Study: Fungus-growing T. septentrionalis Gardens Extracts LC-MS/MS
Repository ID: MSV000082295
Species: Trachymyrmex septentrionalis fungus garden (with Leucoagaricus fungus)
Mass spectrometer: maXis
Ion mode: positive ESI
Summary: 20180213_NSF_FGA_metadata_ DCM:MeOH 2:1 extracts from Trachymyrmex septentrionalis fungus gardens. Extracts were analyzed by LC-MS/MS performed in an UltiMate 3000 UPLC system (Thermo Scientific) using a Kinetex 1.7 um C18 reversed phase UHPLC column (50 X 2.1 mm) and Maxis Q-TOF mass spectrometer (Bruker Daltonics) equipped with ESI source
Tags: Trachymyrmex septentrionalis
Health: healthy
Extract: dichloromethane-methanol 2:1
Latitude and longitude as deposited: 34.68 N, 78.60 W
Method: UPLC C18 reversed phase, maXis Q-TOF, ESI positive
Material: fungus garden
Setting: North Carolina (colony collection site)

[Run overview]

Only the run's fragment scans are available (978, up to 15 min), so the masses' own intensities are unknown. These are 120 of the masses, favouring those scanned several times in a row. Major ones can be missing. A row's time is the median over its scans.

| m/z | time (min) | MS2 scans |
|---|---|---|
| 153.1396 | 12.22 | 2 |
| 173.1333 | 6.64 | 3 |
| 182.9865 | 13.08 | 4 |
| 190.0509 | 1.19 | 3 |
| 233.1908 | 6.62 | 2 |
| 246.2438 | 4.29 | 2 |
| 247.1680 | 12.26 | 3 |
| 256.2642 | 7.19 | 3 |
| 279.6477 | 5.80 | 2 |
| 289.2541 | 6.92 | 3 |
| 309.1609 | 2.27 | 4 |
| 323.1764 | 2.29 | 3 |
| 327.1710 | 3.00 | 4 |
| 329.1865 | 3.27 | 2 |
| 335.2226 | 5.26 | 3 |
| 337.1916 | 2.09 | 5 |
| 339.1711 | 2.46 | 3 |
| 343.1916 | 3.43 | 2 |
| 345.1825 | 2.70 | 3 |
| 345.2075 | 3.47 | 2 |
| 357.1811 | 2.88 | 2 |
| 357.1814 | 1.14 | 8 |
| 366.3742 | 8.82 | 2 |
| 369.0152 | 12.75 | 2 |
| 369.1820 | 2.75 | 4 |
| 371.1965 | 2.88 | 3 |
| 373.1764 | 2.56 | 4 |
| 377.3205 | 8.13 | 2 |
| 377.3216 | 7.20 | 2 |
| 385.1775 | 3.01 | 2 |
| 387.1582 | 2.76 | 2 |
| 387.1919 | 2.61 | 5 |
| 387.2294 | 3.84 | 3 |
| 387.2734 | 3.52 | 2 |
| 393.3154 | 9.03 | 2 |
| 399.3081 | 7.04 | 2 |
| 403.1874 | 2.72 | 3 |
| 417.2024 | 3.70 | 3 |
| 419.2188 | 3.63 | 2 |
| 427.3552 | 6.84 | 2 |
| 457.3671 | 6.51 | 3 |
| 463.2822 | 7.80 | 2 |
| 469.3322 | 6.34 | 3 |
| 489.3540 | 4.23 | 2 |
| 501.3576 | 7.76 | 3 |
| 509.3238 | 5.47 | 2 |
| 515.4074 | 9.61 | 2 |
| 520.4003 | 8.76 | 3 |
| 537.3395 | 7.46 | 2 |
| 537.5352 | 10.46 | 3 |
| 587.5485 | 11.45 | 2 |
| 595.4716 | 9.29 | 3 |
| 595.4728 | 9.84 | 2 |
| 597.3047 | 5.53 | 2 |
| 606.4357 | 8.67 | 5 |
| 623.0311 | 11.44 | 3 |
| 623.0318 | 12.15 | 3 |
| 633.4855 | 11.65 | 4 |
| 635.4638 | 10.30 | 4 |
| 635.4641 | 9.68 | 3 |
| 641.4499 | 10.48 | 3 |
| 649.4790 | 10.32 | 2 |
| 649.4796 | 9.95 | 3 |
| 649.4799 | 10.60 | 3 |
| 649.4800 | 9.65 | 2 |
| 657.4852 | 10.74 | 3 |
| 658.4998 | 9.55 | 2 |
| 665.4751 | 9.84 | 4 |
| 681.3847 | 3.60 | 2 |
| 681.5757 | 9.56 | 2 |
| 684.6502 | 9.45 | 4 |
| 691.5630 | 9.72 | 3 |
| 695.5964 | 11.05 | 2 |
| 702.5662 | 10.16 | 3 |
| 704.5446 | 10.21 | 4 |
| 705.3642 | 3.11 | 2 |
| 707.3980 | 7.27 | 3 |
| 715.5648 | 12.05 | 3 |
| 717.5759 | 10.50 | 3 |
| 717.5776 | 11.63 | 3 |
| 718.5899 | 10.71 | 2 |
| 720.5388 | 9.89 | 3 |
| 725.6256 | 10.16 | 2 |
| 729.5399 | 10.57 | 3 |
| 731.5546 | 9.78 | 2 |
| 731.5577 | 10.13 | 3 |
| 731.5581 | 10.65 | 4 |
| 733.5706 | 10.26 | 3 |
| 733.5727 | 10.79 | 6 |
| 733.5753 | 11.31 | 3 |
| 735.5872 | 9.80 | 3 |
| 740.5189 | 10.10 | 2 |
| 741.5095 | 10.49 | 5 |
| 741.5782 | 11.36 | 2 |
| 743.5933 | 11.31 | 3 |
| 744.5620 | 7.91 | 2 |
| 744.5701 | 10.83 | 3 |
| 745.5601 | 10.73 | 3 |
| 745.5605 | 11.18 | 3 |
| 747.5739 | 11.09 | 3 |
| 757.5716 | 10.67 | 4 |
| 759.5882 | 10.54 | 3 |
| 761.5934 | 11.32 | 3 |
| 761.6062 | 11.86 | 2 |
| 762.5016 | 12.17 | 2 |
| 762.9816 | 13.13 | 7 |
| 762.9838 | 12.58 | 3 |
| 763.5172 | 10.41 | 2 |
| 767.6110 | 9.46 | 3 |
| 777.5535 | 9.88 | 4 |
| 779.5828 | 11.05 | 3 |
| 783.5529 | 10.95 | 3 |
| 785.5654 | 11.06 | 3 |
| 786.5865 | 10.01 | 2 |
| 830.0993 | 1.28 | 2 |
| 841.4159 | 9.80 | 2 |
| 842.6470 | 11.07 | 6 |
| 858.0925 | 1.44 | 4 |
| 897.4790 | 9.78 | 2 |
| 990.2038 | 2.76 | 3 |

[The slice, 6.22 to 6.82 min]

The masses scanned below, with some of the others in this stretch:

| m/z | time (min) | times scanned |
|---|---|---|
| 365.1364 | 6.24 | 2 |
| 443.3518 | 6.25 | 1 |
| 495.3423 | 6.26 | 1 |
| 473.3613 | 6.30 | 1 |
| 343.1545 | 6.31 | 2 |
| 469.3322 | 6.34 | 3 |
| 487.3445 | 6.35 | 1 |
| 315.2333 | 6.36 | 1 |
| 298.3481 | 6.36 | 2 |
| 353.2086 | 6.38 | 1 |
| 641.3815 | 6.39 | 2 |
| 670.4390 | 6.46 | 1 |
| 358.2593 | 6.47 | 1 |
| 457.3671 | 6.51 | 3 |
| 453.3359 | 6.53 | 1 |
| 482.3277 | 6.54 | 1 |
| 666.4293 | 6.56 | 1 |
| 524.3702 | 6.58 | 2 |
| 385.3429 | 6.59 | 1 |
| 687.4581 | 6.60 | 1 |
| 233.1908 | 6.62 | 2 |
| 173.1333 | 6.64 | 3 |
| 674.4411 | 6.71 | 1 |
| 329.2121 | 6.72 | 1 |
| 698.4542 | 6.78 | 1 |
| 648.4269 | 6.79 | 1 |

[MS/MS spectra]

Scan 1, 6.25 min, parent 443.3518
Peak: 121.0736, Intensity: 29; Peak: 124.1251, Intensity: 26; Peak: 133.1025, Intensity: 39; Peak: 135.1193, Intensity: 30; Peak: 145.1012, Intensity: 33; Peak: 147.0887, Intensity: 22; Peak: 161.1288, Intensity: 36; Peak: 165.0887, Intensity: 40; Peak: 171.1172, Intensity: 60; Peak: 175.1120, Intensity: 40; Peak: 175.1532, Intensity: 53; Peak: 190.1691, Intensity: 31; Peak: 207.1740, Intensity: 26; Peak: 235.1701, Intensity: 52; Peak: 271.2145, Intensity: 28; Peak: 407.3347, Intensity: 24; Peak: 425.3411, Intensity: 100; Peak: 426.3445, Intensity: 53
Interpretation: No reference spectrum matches. No formula scored well. Precursor loses H2O to 425.3411. Small ions: 171.1172 C13H15+, 145.1012 C11H13+, 133.1025 C10H13+.

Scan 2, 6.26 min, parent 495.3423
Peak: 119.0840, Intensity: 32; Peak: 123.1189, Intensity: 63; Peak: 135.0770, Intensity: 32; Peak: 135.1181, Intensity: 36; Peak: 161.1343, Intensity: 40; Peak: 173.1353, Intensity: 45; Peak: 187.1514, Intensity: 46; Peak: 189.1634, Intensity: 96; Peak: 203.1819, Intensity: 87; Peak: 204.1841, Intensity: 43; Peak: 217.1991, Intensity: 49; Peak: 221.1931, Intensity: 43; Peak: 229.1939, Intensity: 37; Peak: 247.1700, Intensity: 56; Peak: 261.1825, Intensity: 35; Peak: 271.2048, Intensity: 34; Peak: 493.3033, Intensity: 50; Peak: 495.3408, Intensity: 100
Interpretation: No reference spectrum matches. No formula scored well. Small ions: 135.1181 C10H15+.

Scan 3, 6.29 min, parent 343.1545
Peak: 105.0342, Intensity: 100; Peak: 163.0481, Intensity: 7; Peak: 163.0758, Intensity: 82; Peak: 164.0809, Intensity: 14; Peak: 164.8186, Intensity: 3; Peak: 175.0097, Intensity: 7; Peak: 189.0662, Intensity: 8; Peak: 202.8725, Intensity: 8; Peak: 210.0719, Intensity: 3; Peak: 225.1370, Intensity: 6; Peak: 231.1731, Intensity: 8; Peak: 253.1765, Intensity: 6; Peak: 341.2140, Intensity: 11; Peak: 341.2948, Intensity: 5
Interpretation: [M+H]+ of C20H22O5; best candidate, uncertain: Di(propylene glycol) dibenzoate, CC(COCC(C)OC(=O)c1ccccc1)OC(=O)c1ccccc1. Likely class: Benzene and substituted derivatives.
Assigned peaks: 163.0758 C10H11O2+; 105.0342 C7H5O+
Structure candidates for C20H22O5 [M+H]+, most likely first: Di(propylene glycol) dibenzoate, CC(COCC(C)OC(=O)c1ccccc1)OC(=O)c1ccccc1, p=56%; 2-(2-benzoyloxypropoxy)propyl benzoate, CC(COC(=O)c1ccccc1)OCC(C)OC(=O)c1ccccc1, p=16%; 3-(3-benzoyloxypropoxy)propyl benzoate, O=C(OCCCOCCCOC(=O)c1ccccc1)c1ccccc1, p=14%; 3-(2-benzoyloxypropoxy)propyl benzoate, CC(COCCCOC(=O)c1ccccc1)OC(=O)c1ccccc1, p=5%; something else, p=9%

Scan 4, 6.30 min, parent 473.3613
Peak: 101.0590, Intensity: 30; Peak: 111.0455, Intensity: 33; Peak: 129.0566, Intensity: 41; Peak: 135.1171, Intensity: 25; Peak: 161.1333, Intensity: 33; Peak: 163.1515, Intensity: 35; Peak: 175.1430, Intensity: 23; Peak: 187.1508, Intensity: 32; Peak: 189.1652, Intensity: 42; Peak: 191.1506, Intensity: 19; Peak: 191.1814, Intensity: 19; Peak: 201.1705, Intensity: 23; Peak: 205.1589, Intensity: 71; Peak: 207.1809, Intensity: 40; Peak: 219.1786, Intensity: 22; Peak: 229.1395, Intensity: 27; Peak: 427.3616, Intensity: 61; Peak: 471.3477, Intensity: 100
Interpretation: Composition C30H49O4+; not identified further. Much of the strong signal is not assigned to this ion.

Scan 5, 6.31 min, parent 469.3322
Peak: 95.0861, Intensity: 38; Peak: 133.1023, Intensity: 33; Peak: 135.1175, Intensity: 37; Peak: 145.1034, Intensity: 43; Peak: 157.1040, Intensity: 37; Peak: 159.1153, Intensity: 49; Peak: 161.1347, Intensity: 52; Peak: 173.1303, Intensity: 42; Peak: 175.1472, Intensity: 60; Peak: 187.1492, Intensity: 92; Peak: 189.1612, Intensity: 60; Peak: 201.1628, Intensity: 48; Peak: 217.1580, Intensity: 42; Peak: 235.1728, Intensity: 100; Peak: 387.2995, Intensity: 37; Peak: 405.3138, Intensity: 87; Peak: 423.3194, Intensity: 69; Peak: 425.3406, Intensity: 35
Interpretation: Composition C30H45O4+; not identified further.

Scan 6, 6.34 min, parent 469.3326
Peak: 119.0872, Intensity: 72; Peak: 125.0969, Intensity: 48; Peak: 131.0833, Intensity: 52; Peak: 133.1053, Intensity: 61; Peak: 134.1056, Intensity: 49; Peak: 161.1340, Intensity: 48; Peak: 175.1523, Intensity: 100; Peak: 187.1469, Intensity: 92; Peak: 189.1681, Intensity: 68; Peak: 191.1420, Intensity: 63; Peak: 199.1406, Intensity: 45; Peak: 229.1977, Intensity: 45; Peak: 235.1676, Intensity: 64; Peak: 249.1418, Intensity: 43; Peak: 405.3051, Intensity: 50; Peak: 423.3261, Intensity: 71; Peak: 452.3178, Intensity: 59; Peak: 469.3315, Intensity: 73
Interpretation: Ion formula probably C30H45O4+. Much of the strong signal is not assigned to this ion.

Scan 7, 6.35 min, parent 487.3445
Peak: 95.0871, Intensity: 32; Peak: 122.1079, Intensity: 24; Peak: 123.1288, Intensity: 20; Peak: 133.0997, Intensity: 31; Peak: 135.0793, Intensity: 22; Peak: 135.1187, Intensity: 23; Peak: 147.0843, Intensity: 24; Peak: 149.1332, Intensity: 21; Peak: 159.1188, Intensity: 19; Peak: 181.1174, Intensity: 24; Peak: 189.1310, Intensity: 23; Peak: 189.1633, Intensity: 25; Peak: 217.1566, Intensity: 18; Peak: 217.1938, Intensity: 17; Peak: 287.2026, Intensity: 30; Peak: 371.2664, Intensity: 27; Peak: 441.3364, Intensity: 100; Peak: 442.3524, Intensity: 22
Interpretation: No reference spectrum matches. No formula scored well. Small ions: 149.1332 C11H17+.

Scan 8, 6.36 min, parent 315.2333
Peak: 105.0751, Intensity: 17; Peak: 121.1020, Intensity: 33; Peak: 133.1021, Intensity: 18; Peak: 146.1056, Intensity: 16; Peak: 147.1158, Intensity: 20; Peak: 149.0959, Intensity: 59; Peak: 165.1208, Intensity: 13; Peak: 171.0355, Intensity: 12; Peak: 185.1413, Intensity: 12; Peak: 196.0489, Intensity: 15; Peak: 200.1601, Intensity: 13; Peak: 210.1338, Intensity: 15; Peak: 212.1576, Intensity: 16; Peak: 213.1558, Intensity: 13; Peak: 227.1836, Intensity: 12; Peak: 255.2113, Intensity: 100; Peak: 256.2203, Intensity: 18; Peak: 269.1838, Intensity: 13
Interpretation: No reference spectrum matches. Formula candidates: C21H31O2+ 0.35. Precursor loses C2H4O2 to 255.2113. Small ions: 133.1021 C10H13+, 121.1020 C9H13+.

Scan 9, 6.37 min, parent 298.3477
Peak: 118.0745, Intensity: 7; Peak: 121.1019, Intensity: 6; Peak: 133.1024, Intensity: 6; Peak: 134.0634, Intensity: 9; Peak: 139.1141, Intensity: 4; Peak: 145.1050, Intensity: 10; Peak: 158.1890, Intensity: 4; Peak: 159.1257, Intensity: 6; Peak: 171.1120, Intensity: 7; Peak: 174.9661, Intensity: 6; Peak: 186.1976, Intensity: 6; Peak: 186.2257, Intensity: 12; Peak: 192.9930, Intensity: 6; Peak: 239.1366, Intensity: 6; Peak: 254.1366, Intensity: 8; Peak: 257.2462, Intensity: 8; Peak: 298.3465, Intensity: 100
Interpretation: Composition C20H44N+; not identified further. This scan alone may not settle the call.

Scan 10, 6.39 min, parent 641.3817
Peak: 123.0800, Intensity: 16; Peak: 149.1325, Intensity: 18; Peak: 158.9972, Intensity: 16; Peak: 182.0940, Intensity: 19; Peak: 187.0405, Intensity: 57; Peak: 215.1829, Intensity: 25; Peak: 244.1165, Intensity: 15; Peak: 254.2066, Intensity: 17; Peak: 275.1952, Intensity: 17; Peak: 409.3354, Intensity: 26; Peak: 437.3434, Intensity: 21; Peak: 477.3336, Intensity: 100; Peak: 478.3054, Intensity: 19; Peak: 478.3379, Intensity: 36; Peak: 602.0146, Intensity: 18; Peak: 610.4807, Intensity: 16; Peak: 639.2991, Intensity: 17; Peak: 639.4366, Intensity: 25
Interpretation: Ion formula probably C39H54NaO6+.

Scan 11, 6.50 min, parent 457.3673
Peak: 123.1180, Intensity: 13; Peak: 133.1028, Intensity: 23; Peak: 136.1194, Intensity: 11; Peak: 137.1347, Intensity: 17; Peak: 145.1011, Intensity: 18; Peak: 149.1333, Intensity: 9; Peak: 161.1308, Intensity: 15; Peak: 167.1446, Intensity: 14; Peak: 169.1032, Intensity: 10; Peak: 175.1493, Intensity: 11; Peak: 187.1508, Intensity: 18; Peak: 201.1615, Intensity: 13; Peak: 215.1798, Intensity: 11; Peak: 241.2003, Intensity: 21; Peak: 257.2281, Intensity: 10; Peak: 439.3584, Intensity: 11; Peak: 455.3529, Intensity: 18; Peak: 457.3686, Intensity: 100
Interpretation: Composition C30H49O3+; not identified further.

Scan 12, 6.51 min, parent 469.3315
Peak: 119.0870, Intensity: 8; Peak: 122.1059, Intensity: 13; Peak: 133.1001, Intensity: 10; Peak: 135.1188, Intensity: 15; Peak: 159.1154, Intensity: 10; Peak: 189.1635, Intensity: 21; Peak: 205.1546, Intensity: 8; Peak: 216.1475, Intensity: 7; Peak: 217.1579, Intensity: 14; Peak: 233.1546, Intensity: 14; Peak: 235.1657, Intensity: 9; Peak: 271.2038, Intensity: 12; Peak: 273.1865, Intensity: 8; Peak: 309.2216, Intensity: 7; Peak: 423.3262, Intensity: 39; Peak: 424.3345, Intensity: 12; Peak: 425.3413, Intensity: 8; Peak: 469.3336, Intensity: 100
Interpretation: Composition C30H45O4+; not identified further.
Assigned peaks: 469.3336 C30H45O4+ (precursor); 425.3413 C29H45O2+ (CO2 lost); 424.3345 C29H44O2+•; 423.3262 C29H43O2+ (CH2O2 lost); 309.2216 C22H29O+; 273.1865 C18H25O2+; 271.2038 C19H27O+; 233.1546 C15H21O2+; 217.1579 C15H21O+; 189.1635 C14H21+; 133.1001 C10H13+

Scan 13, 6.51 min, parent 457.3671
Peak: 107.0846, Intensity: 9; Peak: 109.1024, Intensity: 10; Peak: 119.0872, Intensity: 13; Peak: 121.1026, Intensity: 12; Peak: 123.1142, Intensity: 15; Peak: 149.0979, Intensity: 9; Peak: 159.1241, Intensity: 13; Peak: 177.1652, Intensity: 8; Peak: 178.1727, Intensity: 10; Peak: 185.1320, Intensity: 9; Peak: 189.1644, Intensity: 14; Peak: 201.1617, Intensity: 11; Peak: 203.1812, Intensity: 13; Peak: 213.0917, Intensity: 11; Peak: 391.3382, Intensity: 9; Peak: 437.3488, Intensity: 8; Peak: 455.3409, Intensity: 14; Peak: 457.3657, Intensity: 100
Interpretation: Composition C30H49O3+; not identified further.

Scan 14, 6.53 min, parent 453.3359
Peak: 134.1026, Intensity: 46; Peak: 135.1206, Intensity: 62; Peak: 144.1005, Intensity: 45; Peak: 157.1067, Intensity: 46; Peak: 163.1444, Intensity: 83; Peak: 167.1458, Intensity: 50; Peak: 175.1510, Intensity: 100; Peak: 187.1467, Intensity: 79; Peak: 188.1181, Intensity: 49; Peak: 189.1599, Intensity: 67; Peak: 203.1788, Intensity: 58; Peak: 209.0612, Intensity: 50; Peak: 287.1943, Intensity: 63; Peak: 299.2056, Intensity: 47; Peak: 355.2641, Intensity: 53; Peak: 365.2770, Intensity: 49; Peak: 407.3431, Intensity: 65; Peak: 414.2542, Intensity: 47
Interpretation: Ion formula probably C30H45O3+. Much of the strong signal is not assigned to this ion.

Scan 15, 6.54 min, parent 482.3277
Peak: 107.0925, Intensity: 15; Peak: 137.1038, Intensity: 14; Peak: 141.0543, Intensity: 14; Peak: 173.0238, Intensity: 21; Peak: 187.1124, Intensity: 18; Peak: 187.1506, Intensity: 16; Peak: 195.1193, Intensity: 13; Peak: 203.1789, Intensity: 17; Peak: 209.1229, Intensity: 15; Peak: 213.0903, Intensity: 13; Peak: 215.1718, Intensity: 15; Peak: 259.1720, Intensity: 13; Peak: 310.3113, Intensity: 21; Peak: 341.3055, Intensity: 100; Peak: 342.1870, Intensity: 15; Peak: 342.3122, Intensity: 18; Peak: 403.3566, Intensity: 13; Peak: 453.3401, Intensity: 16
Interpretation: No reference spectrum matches. Formula candidates: C27H48NO4S+ 0.25.

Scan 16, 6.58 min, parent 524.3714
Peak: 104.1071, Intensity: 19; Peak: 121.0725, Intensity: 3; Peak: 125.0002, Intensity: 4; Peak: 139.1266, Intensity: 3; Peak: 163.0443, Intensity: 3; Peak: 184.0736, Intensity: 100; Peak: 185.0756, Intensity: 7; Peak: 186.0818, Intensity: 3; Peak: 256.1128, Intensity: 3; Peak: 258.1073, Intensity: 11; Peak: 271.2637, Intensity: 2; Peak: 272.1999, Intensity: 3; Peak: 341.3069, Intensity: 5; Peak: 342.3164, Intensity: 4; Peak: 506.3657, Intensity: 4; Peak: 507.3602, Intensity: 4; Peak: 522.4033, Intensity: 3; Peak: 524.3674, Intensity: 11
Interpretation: lysophosphatidylcholine; LPC 18:0; C26H54NO7P; [M+H]+.
Assigned peaks: 524.3674 C26H55NO7P+ (precursor); 341.3069 C21H41O3+; 184.0736 C5H15NO4P+; 125.0002 C2H6O4P+; 104.1071 C5H14NO+

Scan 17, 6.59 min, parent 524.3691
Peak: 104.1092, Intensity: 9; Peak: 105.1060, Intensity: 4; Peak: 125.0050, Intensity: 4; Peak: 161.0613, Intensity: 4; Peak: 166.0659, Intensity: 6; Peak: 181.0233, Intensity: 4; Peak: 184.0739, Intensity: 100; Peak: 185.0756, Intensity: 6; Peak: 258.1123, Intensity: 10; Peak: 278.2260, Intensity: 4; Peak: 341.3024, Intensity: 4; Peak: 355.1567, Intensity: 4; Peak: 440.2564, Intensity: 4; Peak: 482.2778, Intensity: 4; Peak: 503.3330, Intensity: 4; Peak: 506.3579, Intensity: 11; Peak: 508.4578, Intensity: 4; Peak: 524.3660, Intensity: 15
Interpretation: Composition C26H55NO7P+; not identified further.
Assigned peaks: 524.3660 C26H55NO7P+ (precursor); 506.3579 C26H53NO6P+ (H2O lost); 184.0739 C5H15NO4P+; 166.0659 C12H8N+

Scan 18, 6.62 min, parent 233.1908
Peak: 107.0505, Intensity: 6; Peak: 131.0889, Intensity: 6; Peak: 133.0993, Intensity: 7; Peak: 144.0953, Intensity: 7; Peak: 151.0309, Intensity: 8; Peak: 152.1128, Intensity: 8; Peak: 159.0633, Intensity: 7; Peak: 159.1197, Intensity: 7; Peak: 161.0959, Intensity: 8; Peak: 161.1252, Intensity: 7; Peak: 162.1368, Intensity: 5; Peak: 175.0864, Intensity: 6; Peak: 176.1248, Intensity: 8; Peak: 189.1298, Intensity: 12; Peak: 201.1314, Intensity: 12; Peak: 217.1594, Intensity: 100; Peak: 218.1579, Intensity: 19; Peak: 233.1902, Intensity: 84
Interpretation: Likely formula C16H24O ([M+H]+, ion C16H25O+). This scan alone may not settle the call.
Assigned peaks: 233.1902 C16H25O+ (precursor); 217.1594 C15H21O+ (CH4 lost); 161.0959 C11H13O+ (C5H12 lost); 107.0505 C7H7O+

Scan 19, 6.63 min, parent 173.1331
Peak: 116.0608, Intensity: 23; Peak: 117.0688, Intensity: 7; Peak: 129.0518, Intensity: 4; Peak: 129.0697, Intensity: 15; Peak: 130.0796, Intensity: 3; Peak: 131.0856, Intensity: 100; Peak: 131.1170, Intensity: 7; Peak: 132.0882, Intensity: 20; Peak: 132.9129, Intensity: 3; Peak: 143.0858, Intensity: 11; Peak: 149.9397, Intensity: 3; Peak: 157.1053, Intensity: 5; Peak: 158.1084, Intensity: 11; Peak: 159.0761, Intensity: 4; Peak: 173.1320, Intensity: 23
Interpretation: Ion formula probably C13H17+. This scan alone may not settle the call.
Assigned peaks: 173.1320 C13H17+ (precursor); 158.1084 C12H14+•; 143.0858 C11H11+ (C2H6 lost); 131.0856 C10H11+ (C3H6 lost); 129.0697 C10H9+ (C3H8 lost); 117.0688 C9H9+ (C4H8 lost)

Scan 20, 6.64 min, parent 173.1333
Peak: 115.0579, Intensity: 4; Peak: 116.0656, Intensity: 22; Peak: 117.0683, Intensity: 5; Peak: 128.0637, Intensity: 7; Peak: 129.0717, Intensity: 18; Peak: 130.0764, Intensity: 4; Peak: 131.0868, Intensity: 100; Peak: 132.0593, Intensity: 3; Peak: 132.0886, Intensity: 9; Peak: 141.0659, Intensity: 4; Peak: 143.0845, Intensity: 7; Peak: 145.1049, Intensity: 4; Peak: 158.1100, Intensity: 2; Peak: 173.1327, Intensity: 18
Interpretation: Ion formula probably C13H17+. This scan alone may not settle the call.
Assigned peaks: 173.1327 C13H17+ (precursor); 143.0845 C11H11+ (C2H6 lost); 131.0868 C10H11+ (C3H6 lost)

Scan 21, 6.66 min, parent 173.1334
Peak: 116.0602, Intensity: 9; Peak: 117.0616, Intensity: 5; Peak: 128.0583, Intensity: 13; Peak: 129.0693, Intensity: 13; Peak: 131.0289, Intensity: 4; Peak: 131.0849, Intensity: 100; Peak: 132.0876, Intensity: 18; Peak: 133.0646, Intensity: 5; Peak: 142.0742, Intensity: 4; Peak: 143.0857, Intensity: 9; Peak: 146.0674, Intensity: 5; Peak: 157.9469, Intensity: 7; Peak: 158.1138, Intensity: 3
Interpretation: Ion formula probably C13H17+. This scan alone may not settle the call.
Assigned peaks: 143.0857 C11H11+ (C2H6 lost); 131.0849 C10H11+ (C3H6 lost); 129.0693 C10H9+ (C3H8 lost)

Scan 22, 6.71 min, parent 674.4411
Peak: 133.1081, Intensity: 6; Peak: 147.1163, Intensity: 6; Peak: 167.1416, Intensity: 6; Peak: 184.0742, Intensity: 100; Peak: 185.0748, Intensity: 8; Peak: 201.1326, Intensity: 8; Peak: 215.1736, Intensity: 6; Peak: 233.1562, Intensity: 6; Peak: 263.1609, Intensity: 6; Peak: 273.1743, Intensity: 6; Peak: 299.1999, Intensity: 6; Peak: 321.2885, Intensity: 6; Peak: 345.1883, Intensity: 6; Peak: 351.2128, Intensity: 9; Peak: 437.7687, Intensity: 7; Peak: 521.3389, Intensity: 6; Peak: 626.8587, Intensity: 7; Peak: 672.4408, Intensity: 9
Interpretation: A weak lead: PS 29:1, C35H66NO10P, [M+H-H2O]+.
Assigned peaks: 351.2128 C27H27+; 184.0742 C5H15NO4P+; 147.1163 C11H15+

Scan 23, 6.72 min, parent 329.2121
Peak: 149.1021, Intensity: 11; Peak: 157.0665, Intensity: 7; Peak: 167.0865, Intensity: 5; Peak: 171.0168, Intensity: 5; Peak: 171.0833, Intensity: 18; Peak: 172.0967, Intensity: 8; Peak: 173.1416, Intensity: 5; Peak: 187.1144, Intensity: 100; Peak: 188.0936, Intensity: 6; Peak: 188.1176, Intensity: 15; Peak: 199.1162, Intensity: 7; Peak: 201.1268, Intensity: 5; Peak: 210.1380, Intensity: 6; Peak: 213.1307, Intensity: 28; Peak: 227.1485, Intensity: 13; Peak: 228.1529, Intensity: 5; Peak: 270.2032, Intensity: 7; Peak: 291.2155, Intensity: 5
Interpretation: Likely formula C21H28O3 ([M+H]+, ion C21H29O3+). Much of the strong signal is not assigned to this ion.

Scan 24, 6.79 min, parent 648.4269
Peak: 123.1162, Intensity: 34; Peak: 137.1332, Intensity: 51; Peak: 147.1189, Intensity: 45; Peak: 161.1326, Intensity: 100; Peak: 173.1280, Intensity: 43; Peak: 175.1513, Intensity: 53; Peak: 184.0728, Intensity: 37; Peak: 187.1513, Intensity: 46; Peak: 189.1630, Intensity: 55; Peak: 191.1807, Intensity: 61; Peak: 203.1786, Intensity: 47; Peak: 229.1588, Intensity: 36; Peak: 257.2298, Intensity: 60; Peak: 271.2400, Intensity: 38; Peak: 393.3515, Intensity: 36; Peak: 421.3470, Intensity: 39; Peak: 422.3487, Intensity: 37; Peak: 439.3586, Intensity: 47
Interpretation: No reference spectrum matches. No formula scored well. Small ions: 161.1326 C12H17+, 137.1332 C10H17+.

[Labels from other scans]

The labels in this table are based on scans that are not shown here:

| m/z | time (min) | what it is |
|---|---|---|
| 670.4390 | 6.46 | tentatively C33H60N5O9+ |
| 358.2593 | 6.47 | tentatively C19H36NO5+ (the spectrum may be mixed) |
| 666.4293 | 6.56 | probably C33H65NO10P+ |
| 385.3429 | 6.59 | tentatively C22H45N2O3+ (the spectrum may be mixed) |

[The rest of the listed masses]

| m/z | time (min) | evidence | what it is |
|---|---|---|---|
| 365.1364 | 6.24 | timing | probably [M+Na]+ of the molecule that gives 343.1545 (tentatively Di(propylene glycol) dibenzoate), usually a lab contaminant |
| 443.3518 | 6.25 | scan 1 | unknown |
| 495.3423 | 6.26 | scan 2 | unknown |
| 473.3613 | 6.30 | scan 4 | probably C30H49O4+ (the spectrum may be mixed) |
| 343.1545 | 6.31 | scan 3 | tentatively Di(propylene glycol) dibenzoate, C20H22O5 [M+H]+, usually a lab contaminant |
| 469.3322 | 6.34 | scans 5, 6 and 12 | probably C30H45O4+ |
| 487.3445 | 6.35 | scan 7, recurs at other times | unknown (perhaps background, or a peak's tail) |
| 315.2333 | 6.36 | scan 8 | unknown |
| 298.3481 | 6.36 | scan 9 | probably C20H44N+ |
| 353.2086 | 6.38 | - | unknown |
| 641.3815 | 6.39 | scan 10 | tentatively C39H54NaO6+ |
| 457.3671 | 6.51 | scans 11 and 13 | probably C30H49O3+ |
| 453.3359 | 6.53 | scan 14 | tentatively C30H45O3+ (the spectrum may be mixed) |
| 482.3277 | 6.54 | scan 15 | unknown |
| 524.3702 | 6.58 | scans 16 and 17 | LPC 18:0, C26H54NO7P [M+H]+ |
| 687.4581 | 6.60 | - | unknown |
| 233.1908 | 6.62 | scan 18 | probably C16H24O [M+H]+ |
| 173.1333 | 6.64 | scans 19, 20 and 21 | tentatively C13H17+ |
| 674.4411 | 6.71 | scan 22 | tentatively PS 29:1, C35H66NO10P [M+H-H2O]+ |
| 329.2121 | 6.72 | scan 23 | probably C21H28O3 [M+H]+ (the spectrum may be mixed) |
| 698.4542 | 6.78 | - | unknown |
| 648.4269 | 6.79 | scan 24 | unknown |

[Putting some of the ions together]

- At 6.31 min, 2 masses probably come from one molecule, tentatively Di(propylene glycol) dibenzoate (C20H22O5), usually a lab contaminant: 343.1545 [M+H]+ and 365.1364 [M+Na]+.